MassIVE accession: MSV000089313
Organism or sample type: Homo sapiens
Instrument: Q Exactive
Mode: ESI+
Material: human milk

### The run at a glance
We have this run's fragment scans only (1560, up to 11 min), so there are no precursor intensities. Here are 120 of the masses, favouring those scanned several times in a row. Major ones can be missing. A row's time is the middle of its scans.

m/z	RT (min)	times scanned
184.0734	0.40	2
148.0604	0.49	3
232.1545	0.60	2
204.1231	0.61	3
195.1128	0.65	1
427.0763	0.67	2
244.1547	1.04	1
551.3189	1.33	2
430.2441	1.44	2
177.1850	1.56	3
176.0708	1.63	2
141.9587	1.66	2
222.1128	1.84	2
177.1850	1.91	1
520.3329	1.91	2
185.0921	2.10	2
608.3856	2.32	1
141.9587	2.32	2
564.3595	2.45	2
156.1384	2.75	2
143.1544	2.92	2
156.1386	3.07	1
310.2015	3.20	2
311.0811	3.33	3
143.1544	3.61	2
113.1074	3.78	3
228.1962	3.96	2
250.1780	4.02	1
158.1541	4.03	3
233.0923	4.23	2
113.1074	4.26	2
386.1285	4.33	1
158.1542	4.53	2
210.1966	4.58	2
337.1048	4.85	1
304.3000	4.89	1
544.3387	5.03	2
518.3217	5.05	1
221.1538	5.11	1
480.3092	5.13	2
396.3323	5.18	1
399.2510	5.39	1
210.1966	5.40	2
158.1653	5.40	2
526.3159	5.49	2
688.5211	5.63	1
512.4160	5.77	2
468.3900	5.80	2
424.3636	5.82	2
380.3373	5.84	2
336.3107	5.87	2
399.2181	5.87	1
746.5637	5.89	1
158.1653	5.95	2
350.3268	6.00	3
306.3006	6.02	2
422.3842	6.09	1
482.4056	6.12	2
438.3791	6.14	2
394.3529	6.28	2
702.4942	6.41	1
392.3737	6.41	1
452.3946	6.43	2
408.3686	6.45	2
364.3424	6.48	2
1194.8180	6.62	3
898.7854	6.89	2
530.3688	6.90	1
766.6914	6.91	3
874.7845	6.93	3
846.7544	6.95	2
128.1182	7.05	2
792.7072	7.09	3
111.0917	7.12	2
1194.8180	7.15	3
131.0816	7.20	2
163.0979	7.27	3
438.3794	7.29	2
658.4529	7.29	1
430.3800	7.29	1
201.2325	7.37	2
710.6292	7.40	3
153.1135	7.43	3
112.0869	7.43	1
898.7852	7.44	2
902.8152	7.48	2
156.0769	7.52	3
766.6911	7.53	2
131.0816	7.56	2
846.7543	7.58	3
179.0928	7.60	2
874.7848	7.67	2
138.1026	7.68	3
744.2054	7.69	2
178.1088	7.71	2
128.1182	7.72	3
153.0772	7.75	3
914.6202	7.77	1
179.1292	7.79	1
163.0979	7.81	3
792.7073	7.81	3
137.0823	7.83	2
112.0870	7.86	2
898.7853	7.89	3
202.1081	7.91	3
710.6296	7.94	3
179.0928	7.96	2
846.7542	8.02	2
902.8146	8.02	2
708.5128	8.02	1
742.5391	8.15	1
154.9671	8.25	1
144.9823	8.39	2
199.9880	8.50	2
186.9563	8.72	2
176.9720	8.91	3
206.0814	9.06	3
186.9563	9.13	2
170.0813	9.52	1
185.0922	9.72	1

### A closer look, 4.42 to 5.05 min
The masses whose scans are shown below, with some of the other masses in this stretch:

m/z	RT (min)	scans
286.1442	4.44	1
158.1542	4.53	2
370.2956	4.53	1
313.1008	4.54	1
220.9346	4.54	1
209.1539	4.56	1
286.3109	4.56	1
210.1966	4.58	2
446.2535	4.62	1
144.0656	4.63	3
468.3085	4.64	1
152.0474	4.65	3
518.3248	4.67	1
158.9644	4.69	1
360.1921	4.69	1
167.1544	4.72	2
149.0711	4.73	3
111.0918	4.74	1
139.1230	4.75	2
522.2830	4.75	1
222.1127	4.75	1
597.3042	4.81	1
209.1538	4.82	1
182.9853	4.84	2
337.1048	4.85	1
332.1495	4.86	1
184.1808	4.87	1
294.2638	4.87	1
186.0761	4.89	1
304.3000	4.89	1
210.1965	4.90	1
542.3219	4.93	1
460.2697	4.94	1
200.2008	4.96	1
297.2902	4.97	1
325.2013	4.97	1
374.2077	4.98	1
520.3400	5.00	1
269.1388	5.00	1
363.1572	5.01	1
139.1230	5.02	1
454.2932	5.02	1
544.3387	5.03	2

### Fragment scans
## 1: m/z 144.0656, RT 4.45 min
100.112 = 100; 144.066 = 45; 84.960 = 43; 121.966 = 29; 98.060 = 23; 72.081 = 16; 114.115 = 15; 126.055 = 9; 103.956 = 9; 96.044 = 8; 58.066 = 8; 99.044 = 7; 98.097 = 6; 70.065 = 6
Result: Composition C6H10NO3+; not identified further. Another ion of the same compound would help confirm this. Some main peaks are unassigned, so the spectrum may be mixed.

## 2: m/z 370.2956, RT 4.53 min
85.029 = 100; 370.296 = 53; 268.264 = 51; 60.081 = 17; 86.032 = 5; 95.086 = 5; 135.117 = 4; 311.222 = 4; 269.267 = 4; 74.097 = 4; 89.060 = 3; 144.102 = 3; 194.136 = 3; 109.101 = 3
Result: [M+H]+ of CAR 14:1, C21H39NO4 (rule-based lipid annotation).
Fragment ions:
  60.081 = C3H10N+
  85.029 = C4H5O2+
  95.086 = C7H11+
  135.117 = C10H15+
  268.264 = C17H34NO+
  311.222 = C18H31O4+
  370.296 = precursor

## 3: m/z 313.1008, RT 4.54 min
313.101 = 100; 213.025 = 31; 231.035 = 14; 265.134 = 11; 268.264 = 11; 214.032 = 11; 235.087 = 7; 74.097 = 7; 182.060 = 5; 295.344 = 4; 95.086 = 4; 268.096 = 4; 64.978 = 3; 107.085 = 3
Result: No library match. Tentative formulas, best first: C17H17N2O2S+, score 0.82. Top candidate: [M+H]+ of C17H16N2O2S. Assuming C17H17N2O2S+: assigned product ions: 265.134 C17H17N2O+, 235.087 C15H11N2O+, 214.032 C12H8NOS+, 182.060 C12H8NO+, 107.085 C8H11+, 95.086 C7H11+.

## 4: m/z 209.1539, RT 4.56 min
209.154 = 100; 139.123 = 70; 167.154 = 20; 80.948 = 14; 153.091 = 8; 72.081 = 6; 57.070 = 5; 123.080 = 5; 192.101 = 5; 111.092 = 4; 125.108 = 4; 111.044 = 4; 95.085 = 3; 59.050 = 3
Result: Ion formula probably C13H21O2+. This scan alone may not settle the call. Some main peaks are unassigned, so the spectrum may be mixed.

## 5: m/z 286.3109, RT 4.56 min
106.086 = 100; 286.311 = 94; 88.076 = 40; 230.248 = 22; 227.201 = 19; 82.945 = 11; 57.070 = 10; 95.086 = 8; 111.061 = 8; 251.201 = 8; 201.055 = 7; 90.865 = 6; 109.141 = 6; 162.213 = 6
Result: Composition C18H40NO+; not identified further. This scan alone may not settle the call.

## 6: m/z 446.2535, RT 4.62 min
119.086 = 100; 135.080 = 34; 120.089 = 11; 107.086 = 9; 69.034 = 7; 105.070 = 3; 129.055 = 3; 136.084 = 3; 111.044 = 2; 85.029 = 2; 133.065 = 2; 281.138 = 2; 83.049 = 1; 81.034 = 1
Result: Likely formula C25H32O6 ([M+NH4]+, ion C25H36NO6+). Confidence 0.89.
Chance of each structure for C25H32O6 [M+NH4]+:
  13% Cc1ccc(C2OC(C(O)CO)C3OC(c4ccc(C)c(C)c4)OC(C)C3O2)cc1C
  9% Cc1ccc(C2OC3COC(c4ccc(C(C)C)cc4)OC3C(C(O)CO)O2)cc1C
  5% Cc1ccc(C2OCC3OC(c4ccc(C(C)C)cc4)OC(C(O)CO)C3O2)cc1C
  73% not listed
Fragment ions:
  69.034 = C4H5O+
  107.086 = C8H11+
  119.086 = C9H11+
  135.080 = C9H11O+

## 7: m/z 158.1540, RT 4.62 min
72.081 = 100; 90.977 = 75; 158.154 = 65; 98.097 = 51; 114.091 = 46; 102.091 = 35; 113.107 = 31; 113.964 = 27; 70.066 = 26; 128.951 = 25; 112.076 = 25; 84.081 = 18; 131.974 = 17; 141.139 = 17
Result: Likely formula C9H19NO ([M+H]+, ion C9H20NO+). Confidence 0.89.
Fragment ions:
  70.066 = C4H8N+
  72.081 = C4H10N+
  84.081 = C5H10N+
  98.097 = C6H12N+
  102.091 = C5H12NO+
  114.091 = C6H12NO+
  158.154 = precursor

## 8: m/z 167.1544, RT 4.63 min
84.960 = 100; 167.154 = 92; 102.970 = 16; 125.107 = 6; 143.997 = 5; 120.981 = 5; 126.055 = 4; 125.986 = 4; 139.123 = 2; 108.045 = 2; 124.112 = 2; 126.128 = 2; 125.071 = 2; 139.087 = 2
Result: Ion formula probably C10H19N2+. May be an in-source fragment. Some main peaks are unassigned, so the spectrum may be mixed.

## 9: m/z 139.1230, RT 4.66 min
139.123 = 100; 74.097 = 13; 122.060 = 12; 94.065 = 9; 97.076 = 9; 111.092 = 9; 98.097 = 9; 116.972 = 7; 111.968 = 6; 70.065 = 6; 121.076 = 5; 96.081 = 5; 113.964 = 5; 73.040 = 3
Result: Ion formula probably C8H15N2+. Confidence 0.85.
Fragment ions:
  70.065 = C4H8N+
  74.097 = C4H12N+
  94.065 = C6H8N+
  96.081 = C6H10N+
  97.076 = C5H9N2+
  98.097 = C6H12N+
  111.092 = C6H11N2+
  139.123 = precursor

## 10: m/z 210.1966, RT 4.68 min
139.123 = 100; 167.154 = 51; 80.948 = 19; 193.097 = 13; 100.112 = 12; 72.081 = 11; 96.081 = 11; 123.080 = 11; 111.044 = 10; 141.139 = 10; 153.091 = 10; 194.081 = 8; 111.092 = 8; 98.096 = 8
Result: Ion formula probably C12H24N3+. Confidence 0.89.
Fragment ions:
  72.081 = C4H10N+
  96.081 = C6H10N+
  98.096 = C6H12N+
  100.112 = C6H14N+
  111.092 = C6H11N2+
  139.123 = C8H15N2+
  141.139 = C8H17N2+
  167.154 = C10H19N2+

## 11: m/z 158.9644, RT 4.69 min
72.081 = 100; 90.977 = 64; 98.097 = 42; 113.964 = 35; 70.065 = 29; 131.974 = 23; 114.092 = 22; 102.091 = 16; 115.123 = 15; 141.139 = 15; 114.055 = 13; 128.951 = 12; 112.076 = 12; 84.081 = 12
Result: Reads as salt cluster ion. This scan alone may not settle the call. Confidence 0.78.

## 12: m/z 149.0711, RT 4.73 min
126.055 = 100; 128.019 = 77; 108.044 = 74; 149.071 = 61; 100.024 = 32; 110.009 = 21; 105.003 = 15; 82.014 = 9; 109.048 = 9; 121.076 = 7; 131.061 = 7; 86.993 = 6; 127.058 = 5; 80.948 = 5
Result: Ion formula probably C8H9N2O+. Some main peaks are unassigned, so the spectrum may be mixed.

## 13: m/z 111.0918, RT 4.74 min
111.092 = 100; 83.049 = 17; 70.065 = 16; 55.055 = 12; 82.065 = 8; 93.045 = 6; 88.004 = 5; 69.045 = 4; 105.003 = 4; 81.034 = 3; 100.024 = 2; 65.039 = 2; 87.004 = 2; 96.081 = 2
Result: Composition C6H11N2+; not identified further.

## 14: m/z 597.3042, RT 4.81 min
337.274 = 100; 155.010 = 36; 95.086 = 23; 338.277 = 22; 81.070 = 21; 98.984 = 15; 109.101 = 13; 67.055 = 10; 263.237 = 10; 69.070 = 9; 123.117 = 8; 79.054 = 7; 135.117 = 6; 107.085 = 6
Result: A weak lead: LPI 18:2, C27H49O12P, [M+H]+. Confidence 0.62.
Fragment ions:
  67.055 = C5H7+
  69.070 = C5H9+
  79.054 = C6H7+
  81.070 = C6H9+
  95.086 = C7H11+
  98.984 = H4O4P+
  107.085 = C8H11+
  109.101 = C8H13+
  123.117 = C9H15+
  135.117 = C10H15+
  155.010 = C3H8O5P+
  263.237 = C18H31O+
  337.274 = C21H37O3+

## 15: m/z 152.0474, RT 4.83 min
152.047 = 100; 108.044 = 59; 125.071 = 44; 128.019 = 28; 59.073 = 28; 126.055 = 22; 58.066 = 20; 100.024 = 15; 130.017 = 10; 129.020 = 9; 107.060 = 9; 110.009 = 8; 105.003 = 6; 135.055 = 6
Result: Ion formula probably C6H11KNO+. Another ion of the same compound would help confirm this. Some main peaks are unassigned, so the spectrum may be mixed.

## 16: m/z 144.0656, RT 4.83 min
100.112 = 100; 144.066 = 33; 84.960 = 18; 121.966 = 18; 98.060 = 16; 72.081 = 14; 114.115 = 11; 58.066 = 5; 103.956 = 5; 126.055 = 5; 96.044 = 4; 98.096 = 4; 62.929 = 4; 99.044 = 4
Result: Composition C6H10NO3+; not identified further. Another ion of the same compound would help confirm this. Some main peaks are unassigned, so the spectrum may be mixed.

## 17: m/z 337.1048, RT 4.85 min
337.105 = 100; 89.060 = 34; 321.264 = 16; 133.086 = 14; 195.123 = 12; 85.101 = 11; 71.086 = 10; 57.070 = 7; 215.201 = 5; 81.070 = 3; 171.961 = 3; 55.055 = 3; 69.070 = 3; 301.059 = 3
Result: Diethylene glycol dibenzoate, O=C(OCCOCCOC(=O)c1ccccc1)c1ccccc1; C18H18O5, [M+Na]+. No standard was run. Another ion of the same compound would help confirm this. Confidence 0.91.
Fragment ions:
  55.055 = C4H7+
  57.070 = C4H9+
  69.070 = C5H9+
  71.086 = C5H11+
  81.070 = C6H9+
  85.101 = C6H13+
  337.105 = precursor

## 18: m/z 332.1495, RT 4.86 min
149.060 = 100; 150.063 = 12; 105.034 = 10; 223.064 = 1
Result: Appears at about the same time as scan 17, and together they fit one molecule, C18H18O5, as [M+Na]+ there and [M+NH4]+ here. Diethylene glycol dibenzoate, O=C(OCCOCCOC(=O)c1ccccc1)c1ccccc1; C18H18O5, [M+NH4]+. No standard was run. Confidence 0.97. Class: Benzene and substituted derivatives.
Chance of each structure for C18H18O5 [M+NH4]+:
  97% Diethylene glycol dibenzoate, O=C(OCCOCCOC(=O)c1ccccc1)c1ccccc1
  3% not listed
Fragment ions:
  105.034 = C7H5O+ benzoyl
  149.060 = C9H9O2+ (*CCOC(=O)c1ccccc1)

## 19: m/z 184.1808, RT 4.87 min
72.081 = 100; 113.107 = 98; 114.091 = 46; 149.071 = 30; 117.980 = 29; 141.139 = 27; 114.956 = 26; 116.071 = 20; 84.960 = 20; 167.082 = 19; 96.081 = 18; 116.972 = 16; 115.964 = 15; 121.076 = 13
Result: Ion formula probably C10H22N3+. Some main peaks are unassigned, so the spectrum may be mixed.

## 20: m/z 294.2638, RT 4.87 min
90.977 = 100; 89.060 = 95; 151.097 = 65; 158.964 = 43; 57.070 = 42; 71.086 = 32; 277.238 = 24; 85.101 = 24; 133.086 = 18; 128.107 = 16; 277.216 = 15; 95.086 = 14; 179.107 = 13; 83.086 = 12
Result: Likely formula C15H32O4 ([M+NH4]+, ion C15H36NO4+). Confidence 0.95. Class: Organooxygen compounds.
Chance of each structure for C15H32O4 [M+NH4]+:
  49% 2-[2-(2-nonoxyethoxy)ethoxy]ethanol, CCCCCCCCCOCCOCCOCCO
  4% 2-[2-[2-(7-methyloctoxy)ethoxy]ethoxy]ethanol, CC(C)CCCCCCOCCOCCOCCO
  4% 2-[2-[2-(6-methyloctoxy)ethoxy]ethoxy]ethanol, CCC(C)CCCCCOCCOCCOCCO
  43% not listed
Fragment ions:
  57.070 = C4H9+
  71.086 = C5H11+
  83.086 = C6H11+
  85.101 = C6H13+
  95.086 = C7H11+
  151.097 = C6H15O4+
  277.238 = C15H33O4+

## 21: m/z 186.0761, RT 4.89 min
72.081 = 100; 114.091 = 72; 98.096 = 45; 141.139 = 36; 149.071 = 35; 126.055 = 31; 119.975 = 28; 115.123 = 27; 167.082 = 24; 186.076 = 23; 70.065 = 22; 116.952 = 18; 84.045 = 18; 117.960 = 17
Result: Ion formula probably C8H12NO4+.

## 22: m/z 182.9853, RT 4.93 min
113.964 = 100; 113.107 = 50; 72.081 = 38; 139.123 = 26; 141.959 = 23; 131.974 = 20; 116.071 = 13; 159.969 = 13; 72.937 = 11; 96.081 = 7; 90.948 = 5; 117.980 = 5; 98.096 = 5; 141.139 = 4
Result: Reads as inorganic or metal-containing ion. Confidence 0.80.

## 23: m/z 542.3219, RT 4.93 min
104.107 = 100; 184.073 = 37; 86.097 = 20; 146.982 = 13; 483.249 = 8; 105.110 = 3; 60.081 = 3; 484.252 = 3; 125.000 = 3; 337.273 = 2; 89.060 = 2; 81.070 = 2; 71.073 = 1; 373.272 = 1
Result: Likely the lipid LPC 20:5 (C28H48NO7P, [M+H]+). Confidence 0.78.
Fragment ions:
  86.097 = C5H12N+
  104.107 = C5H14NO+
  184.073 = C5H15NO4P+

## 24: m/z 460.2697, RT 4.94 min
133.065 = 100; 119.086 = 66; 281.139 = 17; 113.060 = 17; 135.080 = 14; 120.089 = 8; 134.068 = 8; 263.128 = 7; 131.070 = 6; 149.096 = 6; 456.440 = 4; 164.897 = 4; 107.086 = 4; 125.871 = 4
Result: Likely formula C26H34O6 ([M+NH4]+, ion C26H38NO6+). Confidence 0.80.
Fragment ions:
  107.086 = C8H11+
  113.060 = C6H9O2+
  119.086 = C9H11+
  131.070 = C6H11O3+
  133.065 = C9H9O+
  135.080 = C9H11O+
  149.096 = C10H13O+
  263.128 = C15H19O4+
  281.139 = C15H21O5+

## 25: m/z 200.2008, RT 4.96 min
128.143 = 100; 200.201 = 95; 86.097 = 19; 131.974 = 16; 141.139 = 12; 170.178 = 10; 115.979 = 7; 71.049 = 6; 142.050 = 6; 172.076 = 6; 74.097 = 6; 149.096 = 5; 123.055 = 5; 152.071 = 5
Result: Likely formula C12H25NO ([M+H]+, ion C12H26NO+). Confidence 0.71.
Fragment ions:
  71.049 = C4H7O+
  74.097 = C4H12N+
  86.097 = C5H12N+
  128.143 = C8H18N+
  200.201 = precursor

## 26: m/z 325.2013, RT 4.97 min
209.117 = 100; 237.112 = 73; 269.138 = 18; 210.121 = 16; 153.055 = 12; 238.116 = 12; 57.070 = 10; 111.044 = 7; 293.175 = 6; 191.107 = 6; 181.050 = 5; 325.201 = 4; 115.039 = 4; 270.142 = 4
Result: Likely formula C18H28O5 ([M+H]+, ion C18H29O5+). Confidence 0.82.
Fragment ions:
  57.070 = C4H9+
  111.044 = C6H7O2+
  115.039 = C5H7O3+
  153.055 = C8H9O3+
  181.050 = C9H9O4+
  191.107 = C12H15O2+
  209.117 = C12H17O3+
  237.112 = C13H17O4+
  269.138 = C14H21O5+
  293.175 = C17H25O4+
  325.201 = precursor

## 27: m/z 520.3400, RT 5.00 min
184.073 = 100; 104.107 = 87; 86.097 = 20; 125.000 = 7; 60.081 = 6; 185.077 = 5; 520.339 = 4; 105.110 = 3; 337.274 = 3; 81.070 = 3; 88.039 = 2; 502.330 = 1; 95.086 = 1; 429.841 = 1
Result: [M+H]+ of LPC 18:2, C26H50NO7P (rule-based lipid annotation). Double-bond position and branching are not determined.
Fragment ions:
  60.081 = C3H10N+
  86.097 = C5H12N+
  104.107 = C5H14NO+
  125.000 = C2H6O4P+
  184.073 = C5H15NO4P+
  520.339 = precursor

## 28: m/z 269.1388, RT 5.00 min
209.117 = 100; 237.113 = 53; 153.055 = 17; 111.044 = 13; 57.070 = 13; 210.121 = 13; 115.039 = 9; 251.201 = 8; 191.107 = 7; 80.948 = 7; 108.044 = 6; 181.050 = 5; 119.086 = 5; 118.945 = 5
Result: Likely formula C14H20O5 ([M+H]+, ion C14H21O5+). Confidence 0.94.
Chance of each structure for C14H20O5 [M+H]+:
  17% methyl 5-(4,4-dimethyl-2,6-dioxocyclohexyl)-5-oxopentanoate, COC(=O)CCCC(=O)C1C(=O)CC(C)(C)CC1=O
  12% COC(=O)CC1CCOC(=O)C12CC(C)(C)CC2=O
  4% COC(=O)CCC(O)=C1C(=O)CC(C)(C)C(C)C1=O (in silico)
  67% not listed
Fragment ions:
  57.070 = C4H9+
  111.044 = C6H7O2+
  115.039 = C5H7O3+
  119.086 = C9H11+
  153.055 = C8H9O3+
  181.050 = C9H9O4+
  191.107 = C12H15O2+
  209.117 = C12H17O3+
  237.113 = C13H17O4+

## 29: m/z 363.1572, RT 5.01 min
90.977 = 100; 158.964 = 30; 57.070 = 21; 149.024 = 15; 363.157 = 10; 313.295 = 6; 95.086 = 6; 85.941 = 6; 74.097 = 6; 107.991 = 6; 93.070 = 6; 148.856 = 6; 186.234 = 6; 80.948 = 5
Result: Comes out with scan 26, and together they fit one molecule, C18H28O5, as [M+H]+ there and [M+K]+ here. So this ion is probably C18H28KO5+.

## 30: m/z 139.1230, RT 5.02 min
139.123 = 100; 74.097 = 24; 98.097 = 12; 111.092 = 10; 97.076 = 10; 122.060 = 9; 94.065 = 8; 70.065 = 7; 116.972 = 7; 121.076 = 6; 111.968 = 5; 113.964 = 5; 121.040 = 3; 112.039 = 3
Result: Ion formula probably C8H15N2+. Confidence 0.88.
Fragment ions:
  70.065 = C4H8N+
  74.097 = C4H12N+
  94.065 = C6H8N+
  97.076 = C5H9N2+
  98.097 = C6H12N+
  111.092 = C6H11N2+
  139.123 = precursor

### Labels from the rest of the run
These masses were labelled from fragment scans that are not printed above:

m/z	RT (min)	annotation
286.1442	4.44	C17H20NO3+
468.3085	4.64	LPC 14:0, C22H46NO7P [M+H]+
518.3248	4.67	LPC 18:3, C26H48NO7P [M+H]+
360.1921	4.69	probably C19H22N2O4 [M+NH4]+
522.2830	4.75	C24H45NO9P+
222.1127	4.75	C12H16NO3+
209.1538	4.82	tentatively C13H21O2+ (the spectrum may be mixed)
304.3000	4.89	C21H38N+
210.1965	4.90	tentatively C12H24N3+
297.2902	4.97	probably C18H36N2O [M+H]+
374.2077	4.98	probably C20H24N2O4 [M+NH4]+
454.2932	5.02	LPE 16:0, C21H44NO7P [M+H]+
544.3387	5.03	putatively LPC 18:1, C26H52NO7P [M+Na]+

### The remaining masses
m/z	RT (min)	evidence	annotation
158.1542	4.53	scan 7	probably C9H19NO [M+H]+
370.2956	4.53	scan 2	CAR 14:1, C21H39NO4 [M+H]+
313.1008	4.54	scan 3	unknown
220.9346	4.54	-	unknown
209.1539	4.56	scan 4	tentatively C13H21O2+ (the spectrum may be mixed)
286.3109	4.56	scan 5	probably C18H40NO+
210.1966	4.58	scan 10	tentatively C12H24N3+
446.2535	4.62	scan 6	probably C25H32O6 [M+NH4]+
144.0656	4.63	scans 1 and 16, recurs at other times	probably C6H10NO3+ (the spectrum may be mixed) (perhaps background, or a peak's tail)
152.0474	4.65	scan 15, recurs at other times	tentatively C6H11KNO+ (the spectrum may be mixed) (perhaps background, or a peak's tail)
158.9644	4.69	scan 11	probably a salt cluster ion
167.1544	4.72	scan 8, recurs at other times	tentatively C10H19N2+ (the spectrum may be mixed) (perhaps background, or a peak's tail)
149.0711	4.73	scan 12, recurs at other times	tentatively C8H9N2O+ (the spectrum may be mixed) (perhaps background, or a peak's tail)
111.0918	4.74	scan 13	probably C6H11N2+
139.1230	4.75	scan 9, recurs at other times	tentatively C8H15N2+ (perhaps background, or a peak's tail)
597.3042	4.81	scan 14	tentatively LPI 18:2, C27H49O12P [M+H]+
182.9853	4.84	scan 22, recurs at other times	probably an inorganic or metal-containing ion (perhaps background, or a peak's tail)
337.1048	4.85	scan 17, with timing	probably [M+Na]+ of the molecule that gives 332.1495 (Diethylene glycol dibenzoate), usually a lab contaminant
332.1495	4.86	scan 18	Diethylene glycol dibenzoate, C18H18O5 [M+NH4]+, usually a lab contaminant
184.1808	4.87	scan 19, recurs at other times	tentatively C10H22N3+ (the spectrum may be mixed) (perhaps background, or a peak's tail)
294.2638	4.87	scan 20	probably C15H32O4 [M+NH4]+
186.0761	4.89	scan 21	tentatively C8H12NO4+
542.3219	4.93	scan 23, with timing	likely LPC 20:5, C28H48NO7P [M+H]+, though it may just be [M+Na]+ of the molecule that gives 520.3400 (LPC 18:2)
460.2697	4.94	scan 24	probably C26H34O6 [M+NH4]+
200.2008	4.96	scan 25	probably C12H25NO [M+H]+
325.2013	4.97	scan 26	probably C18H28O5 [M+H]+
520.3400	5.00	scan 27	LPC 18:2, C26H50NO7P [M+H]+
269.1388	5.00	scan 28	probably C14H20O5 [M+H]+
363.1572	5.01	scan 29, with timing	probably [M+K]+ of the molecule that gives 325.2013 (C18H28O5)
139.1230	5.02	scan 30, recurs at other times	tentatively C8H15N2+ (perhaps background, or a peak's tail)

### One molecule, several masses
- At 4.86 min, 2 masses probably come from one molecule, Diethylene glycol dibenzoate (C18H18O5), usually a lab contaminant: 332.1495 [M+NH4]+ and 337.1048 [M+Na]+.
- At 4.97 min, 2 masses probably come from one molecule, C18H28O5: 325.2013 [M+H]+ and 363.1572 [M+K]+.